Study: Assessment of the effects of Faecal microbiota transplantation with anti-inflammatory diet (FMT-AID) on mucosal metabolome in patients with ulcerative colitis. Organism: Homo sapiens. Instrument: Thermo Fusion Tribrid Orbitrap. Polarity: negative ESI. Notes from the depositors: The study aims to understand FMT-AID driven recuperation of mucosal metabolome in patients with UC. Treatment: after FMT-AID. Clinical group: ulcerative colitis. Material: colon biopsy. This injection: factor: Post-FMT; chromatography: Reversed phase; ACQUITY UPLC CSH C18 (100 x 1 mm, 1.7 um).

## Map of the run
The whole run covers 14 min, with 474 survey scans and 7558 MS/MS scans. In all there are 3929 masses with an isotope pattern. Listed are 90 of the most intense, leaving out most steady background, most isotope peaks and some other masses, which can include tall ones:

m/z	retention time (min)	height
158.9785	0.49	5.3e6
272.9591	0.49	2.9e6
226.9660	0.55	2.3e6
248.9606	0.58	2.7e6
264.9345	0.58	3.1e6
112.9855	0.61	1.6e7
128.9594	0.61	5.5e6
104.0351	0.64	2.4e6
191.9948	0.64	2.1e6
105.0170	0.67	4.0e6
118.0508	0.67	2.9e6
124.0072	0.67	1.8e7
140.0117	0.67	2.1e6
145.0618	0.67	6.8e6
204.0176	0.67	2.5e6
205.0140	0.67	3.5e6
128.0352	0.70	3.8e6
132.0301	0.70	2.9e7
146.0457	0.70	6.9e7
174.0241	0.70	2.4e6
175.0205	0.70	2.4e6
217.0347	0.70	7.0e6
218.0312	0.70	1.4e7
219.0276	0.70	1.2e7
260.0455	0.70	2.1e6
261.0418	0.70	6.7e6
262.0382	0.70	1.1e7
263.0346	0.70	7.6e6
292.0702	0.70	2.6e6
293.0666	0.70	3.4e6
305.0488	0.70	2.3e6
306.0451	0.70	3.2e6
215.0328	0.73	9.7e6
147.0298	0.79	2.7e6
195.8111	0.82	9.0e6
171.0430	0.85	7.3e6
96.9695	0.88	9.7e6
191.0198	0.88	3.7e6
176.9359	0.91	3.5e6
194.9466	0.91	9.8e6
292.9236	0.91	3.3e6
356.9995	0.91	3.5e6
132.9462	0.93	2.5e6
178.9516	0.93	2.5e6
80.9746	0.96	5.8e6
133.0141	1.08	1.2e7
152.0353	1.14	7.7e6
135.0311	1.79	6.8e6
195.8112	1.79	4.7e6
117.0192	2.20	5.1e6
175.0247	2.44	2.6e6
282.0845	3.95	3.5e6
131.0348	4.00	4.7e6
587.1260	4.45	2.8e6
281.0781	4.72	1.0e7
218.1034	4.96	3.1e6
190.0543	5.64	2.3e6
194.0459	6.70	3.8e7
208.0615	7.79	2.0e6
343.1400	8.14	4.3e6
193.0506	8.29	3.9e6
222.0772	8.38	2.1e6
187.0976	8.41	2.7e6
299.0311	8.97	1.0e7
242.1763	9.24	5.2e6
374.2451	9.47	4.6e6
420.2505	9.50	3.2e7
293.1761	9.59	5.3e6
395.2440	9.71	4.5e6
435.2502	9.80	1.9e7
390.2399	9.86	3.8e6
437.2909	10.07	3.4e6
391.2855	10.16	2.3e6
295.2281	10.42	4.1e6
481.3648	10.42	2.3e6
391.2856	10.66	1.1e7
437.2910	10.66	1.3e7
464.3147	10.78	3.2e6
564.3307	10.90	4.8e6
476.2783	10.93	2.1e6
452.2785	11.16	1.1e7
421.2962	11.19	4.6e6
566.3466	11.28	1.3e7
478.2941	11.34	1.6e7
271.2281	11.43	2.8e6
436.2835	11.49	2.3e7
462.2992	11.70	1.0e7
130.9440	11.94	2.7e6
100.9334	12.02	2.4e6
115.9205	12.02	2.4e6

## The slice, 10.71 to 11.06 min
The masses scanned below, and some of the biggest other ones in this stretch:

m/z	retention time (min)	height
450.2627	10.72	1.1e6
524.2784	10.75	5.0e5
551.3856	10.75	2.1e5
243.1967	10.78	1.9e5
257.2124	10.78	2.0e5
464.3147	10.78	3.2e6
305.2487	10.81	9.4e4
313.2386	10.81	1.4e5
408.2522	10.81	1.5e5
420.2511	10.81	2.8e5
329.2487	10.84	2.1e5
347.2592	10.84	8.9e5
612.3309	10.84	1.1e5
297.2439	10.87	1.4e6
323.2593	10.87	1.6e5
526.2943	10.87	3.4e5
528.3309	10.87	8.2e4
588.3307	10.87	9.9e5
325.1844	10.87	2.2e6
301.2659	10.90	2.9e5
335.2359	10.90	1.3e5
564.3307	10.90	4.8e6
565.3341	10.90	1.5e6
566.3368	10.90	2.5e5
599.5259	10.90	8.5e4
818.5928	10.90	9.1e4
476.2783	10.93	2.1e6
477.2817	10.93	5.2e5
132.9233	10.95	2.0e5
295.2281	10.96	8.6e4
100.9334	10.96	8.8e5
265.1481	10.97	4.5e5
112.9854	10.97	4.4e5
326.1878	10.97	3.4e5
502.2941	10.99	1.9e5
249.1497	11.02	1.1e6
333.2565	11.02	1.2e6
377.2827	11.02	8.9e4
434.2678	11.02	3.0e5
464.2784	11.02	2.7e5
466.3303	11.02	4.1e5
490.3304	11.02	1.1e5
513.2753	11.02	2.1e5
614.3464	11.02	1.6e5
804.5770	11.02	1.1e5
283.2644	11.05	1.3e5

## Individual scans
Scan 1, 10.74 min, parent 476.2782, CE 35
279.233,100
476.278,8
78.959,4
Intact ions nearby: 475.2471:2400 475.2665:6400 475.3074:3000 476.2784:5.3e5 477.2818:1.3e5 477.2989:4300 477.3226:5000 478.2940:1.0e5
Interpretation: Lipid: LPE 18:2 (C23H44NO7P, [M-H]-). Double-bond position and branching are not determined.

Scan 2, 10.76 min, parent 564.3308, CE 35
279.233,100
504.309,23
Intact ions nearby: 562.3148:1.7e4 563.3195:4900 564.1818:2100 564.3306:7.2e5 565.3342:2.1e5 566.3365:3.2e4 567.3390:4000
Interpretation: Assigned product ions: 504.309 C25H47NO7P-, 279.233 C18H31O2-. LPC 18:2, C26H50NO7P, [M+HCOO]-; lysophosphatidylcholine by its class-specific fragments.

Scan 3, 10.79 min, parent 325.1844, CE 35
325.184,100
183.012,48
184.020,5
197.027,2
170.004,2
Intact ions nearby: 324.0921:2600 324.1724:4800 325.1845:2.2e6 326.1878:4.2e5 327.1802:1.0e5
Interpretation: Composition C18H29O3S-; not identified further.

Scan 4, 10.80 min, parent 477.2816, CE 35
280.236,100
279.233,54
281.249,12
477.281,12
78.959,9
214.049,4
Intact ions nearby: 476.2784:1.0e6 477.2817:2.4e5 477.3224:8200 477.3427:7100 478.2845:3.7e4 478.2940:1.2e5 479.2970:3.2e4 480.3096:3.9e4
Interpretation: Composition C23H43NO7P-; not identified further. The selected precursor is its M+1 isotope peak.

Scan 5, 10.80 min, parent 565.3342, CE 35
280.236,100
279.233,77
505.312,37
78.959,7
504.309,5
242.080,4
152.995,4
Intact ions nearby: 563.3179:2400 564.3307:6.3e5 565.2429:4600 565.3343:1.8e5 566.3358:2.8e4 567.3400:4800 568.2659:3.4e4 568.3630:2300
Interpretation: Mass differences fit C2H4O2 to 505.312. Composition C27H51NO9P-; not identified further. The selected precursor is its M+1 isotope peak.

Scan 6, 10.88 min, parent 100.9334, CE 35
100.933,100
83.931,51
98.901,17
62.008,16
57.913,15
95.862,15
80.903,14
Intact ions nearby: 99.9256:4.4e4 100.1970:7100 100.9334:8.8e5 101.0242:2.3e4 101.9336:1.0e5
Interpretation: Reads as inorganic or metal-containing ion.

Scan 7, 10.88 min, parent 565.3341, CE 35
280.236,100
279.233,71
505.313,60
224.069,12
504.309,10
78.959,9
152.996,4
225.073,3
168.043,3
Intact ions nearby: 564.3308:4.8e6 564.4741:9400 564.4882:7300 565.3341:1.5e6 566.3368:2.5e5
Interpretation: Mass differences fit C2H4O2 to 505.313. Composition C27H51NO9P-; not identified further. The selected precursor is its M+1 isotope peak.

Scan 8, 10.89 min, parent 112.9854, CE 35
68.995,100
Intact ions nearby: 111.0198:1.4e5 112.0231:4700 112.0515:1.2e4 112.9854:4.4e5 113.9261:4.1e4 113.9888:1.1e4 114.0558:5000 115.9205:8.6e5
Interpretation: Mass differences fit CO2 to 68.995. [M-H]- of C2HF3O2; best candidate, uncertain: Trifluoroacetic acid, O=C(O)C(F)(F)F.
Candidates for C2HF3O2 [M-H]-, with the chance of each:
- Trifluoroacetic acid, O=C(O)C(F)(F)F 54%
- not listed 46%

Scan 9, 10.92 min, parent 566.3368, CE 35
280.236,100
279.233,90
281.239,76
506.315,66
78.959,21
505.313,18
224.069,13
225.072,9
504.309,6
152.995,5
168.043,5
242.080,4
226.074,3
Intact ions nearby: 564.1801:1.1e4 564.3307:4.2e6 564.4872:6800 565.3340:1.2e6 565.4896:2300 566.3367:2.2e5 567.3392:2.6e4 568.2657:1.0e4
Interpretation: Mass differences fit C2H4O2 to 506.315. Ion formula probably C27H51NO9P-. The selected precursor is its M+2 isotope peak.

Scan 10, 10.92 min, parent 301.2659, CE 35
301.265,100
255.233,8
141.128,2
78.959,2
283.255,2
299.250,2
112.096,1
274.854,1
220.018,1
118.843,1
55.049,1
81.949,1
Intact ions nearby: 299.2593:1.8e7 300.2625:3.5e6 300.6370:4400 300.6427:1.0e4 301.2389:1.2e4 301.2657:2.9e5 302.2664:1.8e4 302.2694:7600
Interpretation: Mass differences fit H2O to 283.255.

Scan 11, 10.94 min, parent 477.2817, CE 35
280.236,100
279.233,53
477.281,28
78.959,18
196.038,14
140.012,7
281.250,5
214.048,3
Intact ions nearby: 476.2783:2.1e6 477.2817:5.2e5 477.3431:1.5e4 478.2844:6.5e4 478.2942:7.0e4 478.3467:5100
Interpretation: Composition C23H43NO7P-; not identified further. The selected precursor is its M+1 isotope peak.

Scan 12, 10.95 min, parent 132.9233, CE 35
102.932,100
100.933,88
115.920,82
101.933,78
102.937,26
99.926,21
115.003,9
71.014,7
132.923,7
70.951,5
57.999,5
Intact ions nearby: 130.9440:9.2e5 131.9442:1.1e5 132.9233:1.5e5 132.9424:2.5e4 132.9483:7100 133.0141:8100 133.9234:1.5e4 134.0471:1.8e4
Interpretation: Reads as inorganic or metal-containing ion.

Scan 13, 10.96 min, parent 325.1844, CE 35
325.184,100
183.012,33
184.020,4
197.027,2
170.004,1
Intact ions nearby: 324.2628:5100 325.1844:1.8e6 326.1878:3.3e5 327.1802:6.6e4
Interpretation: Fragments: 197.027 C9H9O3S-, 183.012 C8H7O3S-. [M-H]- of C18H30O3S; a weak lead is 4-dodecan-6-ylbenzenesulfonic acid, CCCCCCC(CCCCC)c1ccc(S(=O)(=O)O)cc1 or something close to it.

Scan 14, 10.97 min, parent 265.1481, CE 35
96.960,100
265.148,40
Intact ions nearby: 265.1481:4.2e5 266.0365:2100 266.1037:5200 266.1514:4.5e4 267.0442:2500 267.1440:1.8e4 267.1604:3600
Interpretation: Ion C12H25O4S-, likely [M-H]- of C12H26O4S; structure open.

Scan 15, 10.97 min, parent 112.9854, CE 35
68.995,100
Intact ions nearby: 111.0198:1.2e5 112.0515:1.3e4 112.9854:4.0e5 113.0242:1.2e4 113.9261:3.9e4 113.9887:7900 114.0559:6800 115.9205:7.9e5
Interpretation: Mass differences fit CO2 to 68.995. Likely Trifluoroacetic acid, O=C(O)C(F)(F)F (C2HF3O2, [M-H]-). Likely class: Carboxylic acids and derivatives.
Candidates for C2HF3O2 [M-H]-, with the chance of each:
- Trifluoroacetic acid, O=C(O)C(F)(F)F 81%
- not listed 19%

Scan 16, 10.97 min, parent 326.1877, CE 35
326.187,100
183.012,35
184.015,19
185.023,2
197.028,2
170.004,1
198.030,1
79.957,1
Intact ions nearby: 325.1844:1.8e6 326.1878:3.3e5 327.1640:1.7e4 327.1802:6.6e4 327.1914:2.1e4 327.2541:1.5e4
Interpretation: [M-H]- of C18H30O3S; a weak lead is 4-dodecan-6-ylbenzenesulfonic acid, CCCCCCC(CCCCC)c1ccc(S(=O)(=O)O)cc1 or something close to it. Likely class: Benzene and substituted derivatives. The selected precursor is its M+1 isotope peak.

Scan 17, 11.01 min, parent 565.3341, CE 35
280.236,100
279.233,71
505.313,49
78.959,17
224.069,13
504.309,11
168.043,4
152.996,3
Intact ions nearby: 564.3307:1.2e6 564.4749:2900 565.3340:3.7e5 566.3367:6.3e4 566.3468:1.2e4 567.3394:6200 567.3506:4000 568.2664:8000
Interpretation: Mass differences fit C2H4O2 to 505.313. Composition C27H51NO9P-; not identified further. The selected precursor is its M+1 isotope peak.

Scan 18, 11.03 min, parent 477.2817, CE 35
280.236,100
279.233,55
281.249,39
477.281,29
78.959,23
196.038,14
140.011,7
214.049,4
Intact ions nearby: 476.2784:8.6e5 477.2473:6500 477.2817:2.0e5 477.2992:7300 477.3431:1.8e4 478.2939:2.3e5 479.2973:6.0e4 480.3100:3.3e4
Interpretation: Composition C23H43NO7P-; not identified further. Likely class: Glycerophospholipids. The selected precursor is its M+1 isotope peak.

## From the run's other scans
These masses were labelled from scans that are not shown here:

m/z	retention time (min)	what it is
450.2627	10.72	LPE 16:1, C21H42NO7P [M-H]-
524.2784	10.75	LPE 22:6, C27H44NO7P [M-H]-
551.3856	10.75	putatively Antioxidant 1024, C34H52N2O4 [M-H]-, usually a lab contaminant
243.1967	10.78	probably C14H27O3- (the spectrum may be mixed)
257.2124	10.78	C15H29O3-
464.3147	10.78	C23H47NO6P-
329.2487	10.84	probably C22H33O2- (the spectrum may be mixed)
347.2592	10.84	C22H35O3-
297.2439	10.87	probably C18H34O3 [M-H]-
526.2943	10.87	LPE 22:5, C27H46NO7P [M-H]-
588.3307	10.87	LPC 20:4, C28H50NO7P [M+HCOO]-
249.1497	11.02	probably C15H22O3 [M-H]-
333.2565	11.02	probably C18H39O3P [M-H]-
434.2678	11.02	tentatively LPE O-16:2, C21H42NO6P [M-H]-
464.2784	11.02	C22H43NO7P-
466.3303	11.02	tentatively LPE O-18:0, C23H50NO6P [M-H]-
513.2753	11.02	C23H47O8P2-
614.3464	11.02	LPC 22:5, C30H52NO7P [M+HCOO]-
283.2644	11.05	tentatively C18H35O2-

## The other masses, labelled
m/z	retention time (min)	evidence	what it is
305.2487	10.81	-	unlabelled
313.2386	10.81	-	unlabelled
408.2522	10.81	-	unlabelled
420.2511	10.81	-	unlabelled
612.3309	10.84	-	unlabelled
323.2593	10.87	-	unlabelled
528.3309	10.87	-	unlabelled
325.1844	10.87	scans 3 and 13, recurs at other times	tentatively 4-dodecan-6-ylbenzenesulfonic acid or an isomer, C18H30O3S [M-H]-, usually a lab contaminant (perhaps background, or a peak's tail)
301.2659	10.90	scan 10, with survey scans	probably an isotope peak of 299.2593
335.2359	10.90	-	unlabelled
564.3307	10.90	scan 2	LPC 18:2, C26H50NO7P [M+HCOO]-
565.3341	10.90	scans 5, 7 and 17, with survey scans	probably an isotope peak of 564.3307
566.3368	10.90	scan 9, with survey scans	probably an isotope peak of 564.3307
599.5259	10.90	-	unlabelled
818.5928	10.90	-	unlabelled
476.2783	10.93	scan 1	LPE 18:2, C23H44NO7P [M-H]-
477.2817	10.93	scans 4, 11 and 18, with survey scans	probably an isotope peak of 476.2783
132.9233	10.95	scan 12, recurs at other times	probably an inorganic or metal-containing ion (perhaps background, or a peak's tail)
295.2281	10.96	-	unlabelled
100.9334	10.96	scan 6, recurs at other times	probably an inorganic or metal-containing ion (perhaps background, or a peak's tail)
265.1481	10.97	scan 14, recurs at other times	probably C12H26O4S [M-H]- (perhaps background, or a peak's tail)
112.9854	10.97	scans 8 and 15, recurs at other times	likely Trifluoroacetic acid, C2HF3O2 [M-H]-, usually a lab contaminant (perhaps background, or a peak's tail)
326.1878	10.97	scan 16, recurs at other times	perhaps an isotope peak of C18H29O3S- (perhaps background, or a peak's tail)
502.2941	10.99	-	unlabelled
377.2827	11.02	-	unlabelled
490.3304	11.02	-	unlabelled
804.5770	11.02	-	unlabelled